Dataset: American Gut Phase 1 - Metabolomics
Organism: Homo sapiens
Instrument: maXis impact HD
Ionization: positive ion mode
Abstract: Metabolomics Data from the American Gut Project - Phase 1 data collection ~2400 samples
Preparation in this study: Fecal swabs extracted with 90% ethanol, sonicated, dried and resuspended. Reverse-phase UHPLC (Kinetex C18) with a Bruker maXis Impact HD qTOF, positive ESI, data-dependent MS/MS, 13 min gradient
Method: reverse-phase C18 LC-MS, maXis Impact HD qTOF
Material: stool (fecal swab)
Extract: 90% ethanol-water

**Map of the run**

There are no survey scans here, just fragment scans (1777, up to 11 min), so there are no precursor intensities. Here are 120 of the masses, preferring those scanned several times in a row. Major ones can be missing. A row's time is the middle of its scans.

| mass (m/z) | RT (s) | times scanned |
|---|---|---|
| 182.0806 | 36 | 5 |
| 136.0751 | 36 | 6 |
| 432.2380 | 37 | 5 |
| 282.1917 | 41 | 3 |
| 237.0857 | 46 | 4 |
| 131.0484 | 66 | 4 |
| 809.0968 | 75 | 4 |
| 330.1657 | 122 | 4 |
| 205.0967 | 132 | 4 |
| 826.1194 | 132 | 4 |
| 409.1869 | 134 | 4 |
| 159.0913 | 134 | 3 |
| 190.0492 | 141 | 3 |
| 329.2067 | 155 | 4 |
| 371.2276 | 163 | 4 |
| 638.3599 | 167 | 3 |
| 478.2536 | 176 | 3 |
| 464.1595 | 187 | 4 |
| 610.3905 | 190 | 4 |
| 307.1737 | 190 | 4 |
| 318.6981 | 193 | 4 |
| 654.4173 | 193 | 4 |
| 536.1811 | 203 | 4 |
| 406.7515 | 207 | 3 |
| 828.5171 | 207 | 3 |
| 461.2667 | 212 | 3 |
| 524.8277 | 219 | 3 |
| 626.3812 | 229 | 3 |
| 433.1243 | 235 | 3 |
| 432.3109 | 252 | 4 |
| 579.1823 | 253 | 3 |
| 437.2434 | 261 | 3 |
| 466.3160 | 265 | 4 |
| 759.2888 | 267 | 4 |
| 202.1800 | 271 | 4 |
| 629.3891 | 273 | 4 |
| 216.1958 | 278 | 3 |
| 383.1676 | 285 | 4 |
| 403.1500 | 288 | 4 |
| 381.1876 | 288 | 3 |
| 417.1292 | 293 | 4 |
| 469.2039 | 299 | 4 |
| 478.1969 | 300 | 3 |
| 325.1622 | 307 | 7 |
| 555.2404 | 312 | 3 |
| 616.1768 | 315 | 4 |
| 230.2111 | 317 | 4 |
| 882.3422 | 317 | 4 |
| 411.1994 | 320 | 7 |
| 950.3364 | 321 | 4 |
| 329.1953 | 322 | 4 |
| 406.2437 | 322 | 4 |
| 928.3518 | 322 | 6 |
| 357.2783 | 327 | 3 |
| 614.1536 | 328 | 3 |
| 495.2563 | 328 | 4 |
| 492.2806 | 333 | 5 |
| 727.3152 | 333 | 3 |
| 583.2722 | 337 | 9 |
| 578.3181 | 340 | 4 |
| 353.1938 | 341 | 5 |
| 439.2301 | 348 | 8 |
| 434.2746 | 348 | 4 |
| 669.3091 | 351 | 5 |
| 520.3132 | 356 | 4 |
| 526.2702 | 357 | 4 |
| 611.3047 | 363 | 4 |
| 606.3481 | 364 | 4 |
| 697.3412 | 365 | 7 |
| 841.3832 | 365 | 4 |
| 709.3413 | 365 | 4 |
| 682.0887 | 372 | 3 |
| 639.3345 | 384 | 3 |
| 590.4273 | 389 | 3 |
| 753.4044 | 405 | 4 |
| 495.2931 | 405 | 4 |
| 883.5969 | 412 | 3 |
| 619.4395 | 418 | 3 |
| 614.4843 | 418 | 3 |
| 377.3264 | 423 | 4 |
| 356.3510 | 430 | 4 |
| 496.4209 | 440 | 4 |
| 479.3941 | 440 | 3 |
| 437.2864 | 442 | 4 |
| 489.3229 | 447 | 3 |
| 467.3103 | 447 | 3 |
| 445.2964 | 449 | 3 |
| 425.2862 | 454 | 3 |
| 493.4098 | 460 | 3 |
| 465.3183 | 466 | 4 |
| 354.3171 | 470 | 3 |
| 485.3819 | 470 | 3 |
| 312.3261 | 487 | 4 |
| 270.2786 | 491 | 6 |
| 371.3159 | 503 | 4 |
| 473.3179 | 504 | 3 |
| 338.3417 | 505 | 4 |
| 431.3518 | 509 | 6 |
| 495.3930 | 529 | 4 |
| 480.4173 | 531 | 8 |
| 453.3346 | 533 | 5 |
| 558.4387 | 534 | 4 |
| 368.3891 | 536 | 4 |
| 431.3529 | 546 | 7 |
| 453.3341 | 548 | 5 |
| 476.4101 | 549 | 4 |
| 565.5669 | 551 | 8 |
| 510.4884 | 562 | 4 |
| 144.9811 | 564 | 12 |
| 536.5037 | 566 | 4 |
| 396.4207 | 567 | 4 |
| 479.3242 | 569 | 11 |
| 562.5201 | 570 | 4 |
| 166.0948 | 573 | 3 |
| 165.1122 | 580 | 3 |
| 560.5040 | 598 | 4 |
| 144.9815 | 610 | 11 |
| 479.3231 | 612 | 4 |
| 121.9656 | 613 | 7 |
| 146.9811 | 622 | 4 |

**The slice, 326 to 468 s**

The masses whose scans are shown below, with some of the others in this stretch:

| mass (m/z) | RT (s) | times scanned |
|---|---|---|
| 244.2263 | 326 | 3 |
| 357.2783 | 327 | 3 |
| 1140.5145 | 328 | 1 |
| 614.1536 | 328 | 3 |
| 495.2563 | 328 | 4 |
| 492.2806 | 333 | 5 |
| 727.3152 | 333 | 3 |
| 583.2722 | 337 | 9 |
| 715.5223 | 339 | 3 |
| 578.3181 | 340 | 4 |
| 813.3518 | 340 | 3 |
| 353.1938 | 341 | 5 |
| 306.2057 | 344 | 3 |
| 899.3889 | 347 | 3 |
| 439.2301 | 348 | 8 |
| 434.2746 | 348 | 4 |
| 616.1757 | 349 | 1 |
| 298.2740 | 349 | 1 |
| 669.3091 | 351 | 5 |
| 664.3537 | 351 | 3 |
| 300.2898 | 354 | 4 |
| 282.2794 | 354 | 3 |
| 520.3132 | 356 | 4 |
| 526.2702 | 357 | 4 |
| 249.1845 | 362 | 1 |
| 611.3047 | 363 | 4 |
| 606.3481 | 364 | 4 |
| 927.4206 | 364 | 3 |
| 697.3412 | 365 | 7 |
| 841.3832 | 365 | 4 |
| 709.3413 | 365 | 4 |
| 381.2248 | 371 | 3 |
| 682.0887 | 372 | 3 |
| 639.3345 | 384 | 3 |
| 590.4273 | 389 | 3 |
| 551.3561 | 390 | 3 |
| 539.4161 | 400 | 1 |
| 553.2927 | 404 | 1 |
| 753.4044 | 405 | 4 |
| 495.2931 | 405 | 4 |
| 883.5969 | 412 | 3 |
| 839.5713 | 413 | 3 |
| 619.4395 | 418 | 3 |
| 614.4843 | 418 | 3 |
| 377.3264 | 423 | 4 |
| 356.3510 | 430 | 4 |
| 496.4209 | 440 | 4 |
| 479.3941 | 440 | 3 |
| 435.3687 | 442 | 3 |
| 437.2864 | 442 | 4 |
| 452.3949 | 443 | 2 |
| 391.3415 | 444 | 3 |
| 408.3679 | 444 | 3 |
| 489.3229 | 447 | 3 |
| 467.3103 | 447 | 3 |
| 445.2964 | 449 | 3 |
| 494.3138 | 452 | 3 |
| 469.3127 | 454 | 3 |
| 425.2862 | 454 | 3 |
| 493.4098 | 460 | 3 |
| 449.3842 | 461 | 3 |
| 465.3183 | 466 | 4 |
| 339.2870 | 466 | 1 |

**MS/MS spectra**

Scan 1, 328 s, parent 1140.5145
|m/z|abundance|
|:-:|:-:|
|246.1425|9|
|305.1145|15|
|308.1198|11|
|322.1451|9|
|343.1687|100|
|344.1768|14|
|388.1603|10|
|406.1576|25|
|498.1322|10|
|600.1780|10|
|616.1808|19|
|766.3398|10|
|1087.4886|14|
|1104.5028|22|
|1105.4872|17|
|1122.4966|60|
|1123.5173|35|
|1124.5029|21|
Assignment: [M+H]+ of C58H73N7O17: Anidulafungin, CCCCCOc1ccc(-c2ccc(-c3ccc(C(=O)NC4CC(O)C(O)NC(=O)C5C(O)C(C)CN5C(=O)C(C(C)O)NC(=O)C(C(O)C(O)c5ccc(O)cc5)NC(=O)C5CC(O)CN5C(=O)C(C(C)O)NC4=O)cc3)cc2)cc1, or an isomer much like it. Estimated probability 1.00. Class: Carboxylic acids and derivatives.
Annotated peaks:
- 1122.4966 C58H72N7O16+ loss of H2O
- 344.1768 C10H26N5O8+
- 322.1451 C9H20N7O6+
- 246.1425 C10H20N3O4+

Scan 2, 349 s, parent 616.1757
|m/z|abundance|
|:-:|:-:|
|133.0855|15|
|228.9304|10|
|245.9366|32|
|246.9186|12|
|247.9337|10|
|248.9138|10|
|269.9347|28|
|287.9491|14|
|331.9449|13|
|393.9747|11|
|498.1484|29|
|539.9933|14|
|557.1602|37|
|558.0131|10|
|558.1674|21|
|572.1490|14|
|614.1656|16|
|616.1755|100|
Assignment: Fragments with one fitting formula: 133.0855 C6H13O3+.

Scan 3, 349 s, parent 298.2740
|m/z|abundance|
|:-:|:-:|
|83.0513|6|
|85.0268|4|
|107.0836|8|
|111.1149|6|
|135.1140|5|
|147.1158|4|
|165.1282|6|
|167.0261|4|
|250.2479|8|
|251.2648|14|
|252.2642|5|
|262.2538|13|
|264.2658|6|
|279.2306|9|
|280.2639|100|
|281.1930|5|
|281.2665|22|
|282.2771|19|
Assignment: Ion formula C18H36NO2+; adduct and structure open.

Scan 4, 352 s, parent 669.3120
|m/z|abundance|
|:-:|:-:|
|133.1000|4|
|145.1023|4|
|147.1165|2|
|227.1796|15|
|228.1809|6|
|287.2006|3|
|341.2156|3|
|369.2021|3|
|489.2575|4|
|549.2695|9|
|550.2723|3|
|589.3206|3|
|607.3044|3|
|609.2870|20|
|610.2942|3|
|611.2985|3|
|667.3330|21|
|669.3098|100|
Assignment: Tentative composition C31H50NaO14+. Estimated probability 0.71.
Annotated peaks:
- 669.3098 precursor
- 611.2985 C29H48NaO12+ loss of C2H2O2
- 607.3044 C30H48NaO11+ loss of CH2O3
- 589.3206 C29H49O12+ loss of C2HNaO2
- 549.2695 C29H41O10+
- 369.2021 C21H30NaO4+
- 341.2156 C15H33O8+
- 287.2006 C19H27O2+
- 227.1796 C17H23+
- 147.1165 C11H15+
- 133.1000 C10H13+

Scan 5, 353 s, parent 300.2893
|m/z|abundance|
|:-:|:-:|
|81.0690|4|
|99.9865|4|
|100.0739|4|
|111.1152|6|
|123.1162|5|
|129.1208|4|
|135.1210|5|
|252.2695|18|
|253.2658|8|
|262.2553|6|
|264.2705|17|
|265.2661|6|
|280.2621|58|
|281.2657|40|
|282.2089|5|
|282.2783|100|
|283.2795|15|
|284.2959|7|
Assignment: Ion formula C18H38NO2+; adduct and structure open. This scan alone may not settle the call.

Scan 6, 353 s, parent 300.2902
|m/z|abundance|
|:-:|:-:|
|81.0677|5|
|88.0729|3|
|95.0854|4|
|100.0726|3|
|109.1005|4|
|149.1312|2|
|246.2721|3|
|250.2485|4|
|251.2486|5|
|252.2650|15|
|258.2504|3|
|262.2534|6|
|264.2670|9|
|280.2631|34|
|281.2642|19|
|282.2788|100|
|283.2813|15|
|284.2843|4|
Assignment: Ion formula C18H38NO2+; adduct and structure open. This scan alone may not settle the call. Estimated probability 0.96.
Annotated peaks:
- 282.2788 C18H36NO+ loss of H2O
- 264.2670 C18H34N+ loss of 2 H2O
- 109.1005 C8H13+
- 95.0854 C7H11+

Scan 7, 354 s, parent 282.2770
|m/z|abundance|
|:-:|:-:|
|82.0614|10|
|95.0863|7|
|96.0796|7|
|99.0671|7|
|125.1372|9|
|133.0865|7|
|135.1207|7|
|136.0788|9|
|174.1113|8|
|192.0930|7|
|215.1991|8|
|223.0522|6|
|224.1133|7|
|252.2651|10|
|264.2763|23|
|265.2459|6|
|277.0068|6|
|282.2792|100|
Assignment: Tentative composition C18H36NO+. This scan alone may not settle the call.

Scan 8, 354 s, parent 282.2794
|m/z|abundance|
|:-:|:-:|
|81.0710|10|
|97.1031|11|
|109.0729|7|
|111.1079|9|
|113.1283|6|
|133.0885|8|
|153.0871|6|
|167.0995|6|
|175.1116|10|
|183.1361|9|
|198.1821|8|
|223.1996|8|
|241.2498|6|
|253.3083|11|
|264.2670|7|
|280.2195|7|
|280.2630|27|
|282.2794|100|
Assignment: C18H36NO+; most likely C18H35NO as [M+H]+. No structure assigned.

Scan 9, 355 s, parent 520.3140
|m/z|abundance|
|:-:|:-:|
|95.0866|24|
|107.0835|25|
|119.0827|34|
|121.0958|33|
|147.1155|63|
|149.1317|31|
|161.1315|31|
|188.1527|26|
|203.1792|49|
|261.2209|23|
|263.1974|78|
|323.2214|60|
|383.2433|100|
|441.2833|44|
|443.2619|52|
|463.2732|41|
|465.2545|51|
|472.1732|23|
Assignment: Tentative composition C25H46NO10+. This scan alone may not settle the call. Estimated probability 0.72.
Annotated peaks:
- 443.2619 C23H39O8+ loss of C2H7NO2
- 441.2833 C24H41O7+ loss of CH5NO3
- 383.2433 C24H33NO3+•
- 323.2214 C19H31O4+ loss of C6H15NO6
- 261.2209 C18H29O+
- 203.1792 C15H23+
- 161.1315 C12H17+
- 149.1317 C11H17+
- 147.1155 C11H15+

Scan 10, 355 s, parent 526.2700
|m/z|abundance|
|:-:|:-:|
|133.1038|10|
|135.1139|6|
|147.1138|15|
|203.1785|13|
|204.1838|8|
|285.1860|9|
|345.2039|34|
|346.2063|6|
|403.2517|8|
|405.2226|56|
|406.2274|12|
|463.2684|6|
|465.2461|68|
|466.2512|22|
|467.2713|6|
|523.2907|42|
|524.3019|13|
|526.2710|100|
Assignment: Not annotated.

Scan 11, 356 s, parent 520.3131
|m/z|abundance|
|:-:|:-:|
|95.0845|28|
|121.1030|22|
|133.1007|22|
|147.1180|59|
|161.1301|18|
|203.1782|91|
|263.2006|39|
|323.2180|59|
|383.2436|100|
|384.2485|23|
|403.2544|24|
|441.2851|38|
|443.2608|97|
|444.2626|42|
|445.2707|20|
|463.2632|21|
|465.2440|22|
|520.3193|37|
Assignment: Tentative composition C25H46NO10+. This scan alone may not settle the call. Estimated probability 0.87.
Annotated peaks:
- 443.2608 C23H39O8+ loss of C2H7NO2
- 441.2851 C24H41O7+ loss of CH5NO3
- 383.2436 C24H33NO3+•
- 323.2180 C19H31O4+ loss of C6H15NO6
- 263.2006 C17H27O2+
- 203.1782 C15H23+
- 133.1007 C10H13+
- 95.0845 C7H11+

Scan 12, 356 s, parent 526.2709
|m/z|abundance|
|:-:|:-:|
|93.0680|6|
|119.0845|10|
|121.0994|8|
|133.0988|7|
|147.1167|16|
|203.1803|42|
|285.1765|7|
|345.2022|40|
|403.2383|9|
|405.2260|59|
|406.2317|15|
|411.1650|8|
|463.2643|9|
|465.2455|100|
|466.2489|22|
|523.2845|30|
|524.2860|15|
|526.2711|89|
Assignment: Fragments with one fitting formula: 147.1167 C11H15+, 119.0845 C9H11+.

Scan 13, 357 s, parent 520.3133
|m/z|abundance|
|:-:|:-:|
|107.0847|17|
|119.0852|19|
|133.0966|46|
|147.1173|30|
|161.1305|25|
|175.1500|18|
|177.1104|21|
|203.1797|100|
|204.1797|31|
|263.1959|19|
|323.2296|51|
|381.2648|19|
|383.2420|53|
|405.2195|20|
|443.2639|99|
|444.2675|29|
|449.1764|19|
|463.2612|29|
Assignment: Tentative composition C25H46NO10+. This scan alone may not settle the call.

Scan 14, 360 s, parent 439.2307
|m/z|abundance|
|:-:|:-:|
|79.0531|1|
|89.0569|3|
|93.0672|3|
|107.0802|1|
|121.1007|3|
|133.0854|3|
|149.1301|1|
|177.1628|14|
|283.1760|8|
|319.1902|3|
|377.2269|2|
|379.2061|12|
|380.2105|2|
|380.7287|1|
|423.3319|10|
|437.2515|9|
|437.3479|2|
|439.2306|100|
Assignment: Tentative composition C21H36NaO8+. Estimated probability 0.75.
Annotated peaks:
- 439.2306 precursor
- 379.2061 C19H32NaO6+ loss of C2H4O2
- 377.2269 C20H34NaO5+ loss of CH2O3
- 319.1902 C19H27O4+
- 177.1628 C13H21+
- 133.0854 C6H13O3+
- 121.1007 C9H13+
- 79.0531 C6H7+

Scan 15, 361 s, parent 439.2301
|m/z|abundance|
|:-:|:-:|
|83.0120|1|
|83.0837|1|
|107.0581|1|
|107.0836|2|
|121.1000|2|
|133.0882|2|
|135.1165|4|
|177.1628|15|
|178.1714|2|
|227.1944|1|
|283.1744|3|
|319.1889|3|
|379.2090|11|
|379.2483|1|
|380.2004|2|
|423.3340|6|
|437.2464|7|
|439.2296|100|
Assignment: Tentative composition C21H36NaO8+. Estimated probability 0.83.
Annotated peaks:
- 439.2296 precursor
- 319.1889 C19H27O4+
- 283.1744 C12H27O7+ loss of C9H9NaO
- 177.1628 C13H21+
- 135.1165 C10H15+
- 121.1000 C9H13+
- 83.0120 C4H3O2+

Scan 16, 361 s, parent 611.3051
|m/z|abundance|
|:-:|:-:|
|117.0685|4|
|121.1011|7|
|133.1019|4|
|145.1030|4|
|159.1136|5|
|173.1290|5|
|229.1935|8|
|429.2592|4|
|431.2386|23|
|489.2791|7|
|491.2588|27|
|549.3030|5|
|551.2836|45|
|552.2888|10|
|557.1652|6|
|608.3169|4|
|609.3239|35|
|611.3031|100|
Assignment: Tentative composition C29H48NaO12+. This scan alone may not settle the call. Estimated probability 0.80.
Annotated peaks:
- 611.3031 precursor
- 551.2836 C29H43O10+
- 549.3030 C28H46NaO9+ loss of CH2O3
- 431.2386 C23H36NaO6+ loss of C6H12O6
- 229.1935 C17H25+
- 121.1011 C9H13+
- 117.0685 C9H9+

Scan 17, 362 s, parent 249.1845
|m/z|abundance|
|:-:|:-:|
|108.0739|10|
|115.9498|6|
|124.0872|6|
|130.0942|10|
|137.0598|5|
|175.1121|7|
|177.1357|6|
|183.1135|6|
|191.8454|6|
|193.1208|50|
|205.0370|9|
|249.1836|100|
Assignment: Tentative composition C16H25O2+.

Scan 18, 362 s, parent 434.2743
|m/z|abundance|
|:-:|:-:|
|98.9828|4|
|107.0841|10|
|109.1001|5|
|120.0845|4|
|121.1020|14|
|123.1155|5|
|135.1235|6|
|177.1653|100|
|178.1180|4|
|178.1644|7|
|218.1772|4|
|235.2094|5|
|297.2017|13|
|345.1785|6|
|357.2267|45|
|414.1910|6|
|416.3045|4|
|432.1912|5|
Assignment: Tentative composition C21H40NO8+. This scan alone may not settle the call.

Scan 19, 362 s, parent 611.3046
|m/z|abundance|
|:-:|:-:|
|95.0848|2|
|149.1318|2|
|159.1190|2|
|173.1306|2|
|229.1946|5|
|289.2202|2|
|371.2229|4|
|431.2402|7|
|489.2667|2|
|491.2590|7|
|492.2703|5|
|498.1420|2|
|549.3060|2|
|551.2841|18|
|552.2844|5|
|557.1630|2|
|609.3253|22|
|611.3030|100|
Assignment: Tentative composition C29H48NaO12+. This scan alone may not settle the call. Estimated probability 0.80.
Annotated peaks:
- 611.3030 precursor
- 552.2844 C27H45NaO10+•
- 551.2841 C29H43O10+
- 492.2703 C27H40O8+•
- 431.2402 C23H36NaO6+ loss of C6H12O6
- 229.1946 C17H25+
- 173.1306 C13H17+
- 149.1318 C11H17+
- 95.0848 C7H11+

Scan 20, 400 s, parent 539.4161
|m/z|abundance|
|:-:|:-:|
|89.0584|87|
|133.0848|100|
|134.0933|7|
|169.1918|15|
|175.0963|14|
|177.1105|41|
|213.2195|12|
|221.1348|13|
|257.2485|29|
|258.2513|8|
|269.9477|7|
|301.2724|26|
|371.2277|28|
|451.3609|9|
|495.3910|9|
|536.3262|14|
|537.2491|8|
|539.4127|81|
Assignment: C28H59O9+; most likely C28H58O9 as [M+H]+. No structure assigned. Estimated probability 0.95. Class: Organooxygen compounds.
Annotated peaks:
- 539.4127 precursor
- 451.3609 C24H51O7+ loss of C4H8O2
- 371.2277 C16H35O9+ loss of C12H24
- 301.2724 C18H37O3+
- 213.2195 C14H29O+
- 175.0963 C8H15O4+
- 133.0848 C6H13O3+
- 89.0584 C4H9O2+
Possible structures for C28H58O9 [M+H]+ (probability):
- 50% Octaethylene glycol monododecyl ether, CCCCCCCCCCCCOCCOCCOCCOCCOCCOCCOCCOCCO
- 50% not listed

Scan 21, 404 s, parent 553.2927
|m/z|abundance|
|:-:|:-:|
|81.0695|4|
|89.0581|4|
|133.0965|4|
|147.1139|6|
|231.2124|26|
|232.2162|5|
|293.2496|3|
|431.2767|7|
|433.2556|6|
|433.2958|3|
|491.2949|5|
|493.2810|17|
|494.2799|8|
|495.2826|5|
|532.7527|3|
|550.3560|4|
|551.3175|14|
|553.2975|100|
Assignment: Fragments with one fitting formula: 133.0965 C5H13N2O2+, 81.0695 C6H9+.

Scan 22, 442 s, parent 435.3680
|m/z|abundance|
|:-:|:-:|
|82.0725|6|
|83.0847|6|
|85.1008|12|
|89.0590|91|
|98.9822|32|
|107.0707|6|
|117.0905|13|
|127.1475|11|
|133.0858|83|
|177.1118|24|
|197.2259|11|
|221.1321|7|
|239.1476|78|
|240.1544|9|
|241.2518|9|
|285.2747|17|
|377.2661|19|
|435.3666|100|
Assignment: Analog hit: Laureth-5 | CCCCCCCCCCCCOCCOCCOCCOCCOCCO | [M+H]+ | delta +28.0313 | +C2H4. That gives C24H50O6 ([M+H]+). The formula is firmer than the structure.
Annotated peaks:
- 435.3666 precursor
- 239.1476 C10H23O6+ loss of C14H28
- 197.2259 C14H29+
- 127.1475 C9H19+
- 117.0905 C6H13O2+
- 85.1008 C6H13+

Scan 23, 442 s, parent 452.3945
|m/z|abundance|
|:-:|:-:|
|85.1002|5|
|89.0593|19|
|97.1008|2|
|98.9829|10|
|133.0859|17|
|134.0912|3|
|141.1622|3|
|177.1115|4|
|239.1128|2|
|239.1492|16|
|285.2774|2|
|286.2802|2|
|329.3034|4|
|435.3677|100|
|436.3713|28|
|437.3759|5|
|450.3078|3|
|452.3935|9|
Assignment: Comes out with scan 22, and together they fit one molecule, C24H50O6, as [M+H]+ there and [M+NH4]+ here. [M+NH4]+ of C24H50O6; a weak lead is CCCCCCCCCCCCCCOCCOCCOCCOCCOCCO or something close to it. Estimated probability 0.64. Class: Organooxygen compounds.
Annotated peaks:
- 452.3935 precursor
- 435.3677 C24H51O6+ loss of NH3
- 85.1002 C6H13+

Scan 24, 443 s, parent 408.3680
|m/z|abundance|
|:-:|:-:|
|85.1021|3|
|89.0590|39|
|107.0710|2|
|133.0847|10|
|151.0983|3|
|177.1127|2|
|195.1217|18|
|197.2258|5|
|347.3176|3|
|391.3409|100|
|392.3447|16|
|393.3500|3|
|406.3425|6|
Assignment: [M+NH4]+ of C22H46O5; a weak lead is 2-[2-[2-(2-tetradecoxyethoxy)ethoxy]ethoxy]ethanol, CCCCCCCCCCCCCCOCCOCCOCCOCCO or something close to it. Estimated probability 0.61. Class: Organooxygen compounds.
Annotated peaks:
- 391.3409 C22H47O5+ loss of NH3
- 197.2258 C14H29+
- 195.1217 C8H19O5+

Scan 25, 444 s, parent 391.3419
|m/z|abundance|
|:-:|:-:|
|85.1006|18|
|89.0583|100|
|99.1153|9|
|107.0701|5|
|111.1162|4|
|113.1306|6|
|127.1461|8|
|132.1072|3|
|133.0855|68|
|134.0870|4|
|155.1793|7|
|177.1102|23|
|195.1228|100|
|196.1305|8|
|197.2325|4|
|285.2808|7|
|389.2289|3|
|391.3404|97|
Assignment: Appears at about the same time as scan 24, and the two masses fit one molecule, C22H46O5, as [M+NH4]+ there and [M+H]+ here. The ion is then C22H47O5+.
Annotated peaks:
- 391.3404 precursor
- 195.1228 C8H19O5+ loss of C14H28
- 111.1162 C8H15+
- 107.0701 C4H11O3+
- 85.1006 C6H13+

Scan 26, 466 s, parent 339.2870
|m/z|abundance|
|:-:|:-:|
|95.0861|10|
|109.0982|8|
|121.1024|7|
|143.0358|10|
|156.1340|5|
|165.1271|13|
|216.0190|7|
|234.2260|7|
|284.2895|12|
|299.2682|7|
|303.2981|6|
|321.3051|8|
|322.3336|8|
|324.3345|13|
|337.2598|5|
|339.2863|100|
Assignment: Ion formula C19H40NaO3+; adduct and structure open. This ion alone may not settle the call.

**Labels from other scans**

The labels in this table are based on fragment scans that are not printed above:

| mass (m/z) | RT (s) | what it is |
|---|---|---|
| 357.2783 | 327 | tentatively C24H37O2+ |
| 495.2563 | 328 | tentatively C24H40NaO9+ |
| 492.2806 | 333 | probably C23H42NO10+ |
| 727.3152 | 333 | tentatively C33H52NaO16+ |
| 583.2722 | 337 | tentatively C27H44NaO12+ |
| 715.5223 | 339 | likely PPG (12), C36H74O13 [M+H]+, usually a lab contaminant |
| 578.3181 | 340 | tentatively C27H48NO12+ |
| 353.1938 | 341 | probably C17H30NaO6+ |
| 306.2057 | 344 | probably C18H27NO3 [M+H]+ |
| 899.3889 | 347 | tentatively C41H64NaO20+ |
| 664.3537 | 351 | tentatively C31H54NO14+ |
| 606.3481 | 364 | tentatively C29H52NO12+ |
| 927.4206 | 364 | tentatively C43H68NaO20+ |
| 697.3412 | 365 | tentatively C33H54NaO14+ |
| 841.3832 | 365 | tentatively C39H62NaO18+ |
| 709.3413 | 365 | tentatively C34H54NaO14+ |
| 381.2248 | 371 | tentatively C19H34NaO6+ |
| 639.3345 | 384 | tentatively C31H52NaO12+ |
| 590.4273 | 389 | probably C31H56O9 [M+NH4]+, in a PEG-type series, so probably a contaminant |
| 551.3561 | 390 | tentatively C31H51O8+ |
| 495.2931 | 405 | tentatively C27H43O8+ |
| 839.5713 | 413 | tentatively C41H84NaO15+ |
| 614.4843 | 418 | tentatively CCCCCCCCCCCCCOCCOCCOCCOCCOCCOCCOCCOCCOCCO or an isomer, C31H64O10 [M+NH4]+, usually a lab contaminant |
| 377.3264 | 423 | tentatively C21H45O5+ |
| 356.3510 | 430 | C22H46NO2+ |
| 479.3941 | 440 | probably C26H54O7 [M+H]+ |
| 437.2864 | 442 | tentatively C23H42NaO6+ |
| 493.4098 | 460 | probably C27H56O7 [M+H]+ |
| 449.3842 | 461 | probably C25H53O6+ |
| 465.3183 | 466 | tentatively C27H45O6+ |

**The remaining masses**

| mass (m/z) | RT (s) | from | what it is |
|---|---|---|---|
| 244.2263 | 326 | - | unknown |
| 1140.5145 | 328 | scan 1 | Anidulafungin or an isomer, C58H73N7O17 [M+H]+ |
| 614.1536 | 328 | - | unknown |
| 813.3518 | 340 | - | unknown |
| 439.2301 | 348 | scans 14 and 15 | tentatively C21H36NaO8+ |
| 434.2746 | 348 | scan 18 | tentatively C21H40NO8+ |
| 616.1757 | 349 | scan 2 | unknown |
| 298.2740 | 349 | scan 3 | probably C18H36NO2+ |
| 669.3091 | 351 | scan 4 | tentatively C31H50NaO14+ |
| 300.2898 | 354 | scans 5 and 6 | probably C18H38NO2+ |
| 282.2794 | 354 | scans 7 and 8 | probably C18H35NO [M+H]+ |
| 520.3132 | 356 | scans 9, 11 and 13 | tentatively C25H46NO10+ |
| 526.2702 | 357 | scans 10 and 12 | unknown |
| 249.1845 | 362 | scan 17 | tentatively C16H25O2+ |
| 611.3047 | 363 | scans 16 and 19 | tentatively C29H48NaO12+ |
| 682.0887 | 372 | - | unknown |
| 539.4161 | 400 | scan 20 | probably C28H58O9 [M+H]+ |
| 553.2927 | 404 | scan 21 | unknown |
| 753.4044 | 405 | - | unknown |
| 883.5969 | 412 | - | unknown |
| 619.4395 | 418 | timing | probably [M+Na]+ of the molecule that gives 614.4843 (tentatively CCCCCCCCCCCCCOCCOCCOCCOCCOCCOCCOCCOCCOCCO or an isomer), usually a lab contaminant |
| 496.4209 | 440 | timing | probably [M+NH4]+ of the molecule that gives 479.3941 (C26H54O7) |
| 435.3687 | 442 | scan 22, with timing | probably [M+H]+ of the molecule that gives 452.3949 (tentatively CCCCCCCCCCCCCCOCCOCCOCCOCCOCCO or an isomer), usually a lab contaminant |
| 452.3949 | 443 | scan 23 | tentatively CCCCCCCCCCCCCCOCCOCCOCCOCCOCCO or an isomer, C24H50O6 [M+NH4]+, usually a lab contaminant |
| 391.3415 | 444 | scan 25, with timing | probably [M+H]+ of the molecule that gives 408.3679 (C22H46O5), usually a lab contaminant |
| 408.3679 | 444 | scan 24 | tentatively 2-[2-[2-(2-tetradecoxyethoxy)ethoxy]ethoxy]ethanol or an isomer, C22H46O5 [M+NH4]+, usually a lab contaminant |
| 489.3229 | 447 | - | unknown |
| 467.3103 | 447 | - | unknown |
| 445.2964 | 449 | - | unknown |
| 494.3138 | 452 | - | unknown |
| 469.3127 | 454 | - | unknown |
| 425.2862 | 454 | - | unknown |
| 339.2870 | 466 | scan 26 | probably C19H40NaO3+ |

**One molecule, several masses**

- At 418 s, 2 masses probably come from one molecule, tentatively CCCCCCCCCCCCCOCCOCCOCCOCCOCCOCCOCCOCCOCCO or an isomer (C31H64O10), usually a lab contaminant: 614.4843 [M+NH4]+ and 619.4395 [M+Na]+.
- At 440 s, 2 masses probably come from one molecule, C26H54O7: 479.3941 [M+H]+ and 496.4209 [M+NH4]+.
- At 443 s, 2 masses probably come from one molecule, tentatively CCCCCCCCCCCCCCOCCOCCOCCOCCOCCO or an isomer (C24H50O6), usually a lab contaminant: 452.3949 [M+NH4]+ and 435.3687 [M+H]+.
- At 444 s, 2 masses probably come from one molecule, tentatively 2-[2-[2-(2-tetradecoxyethoxy)ethoxy]ethoxy]ethanol or an isomer (C22H46O5), usually a lab contaminant: 408.3679 [M+NH4]+ and 391.3415 [M+H]+.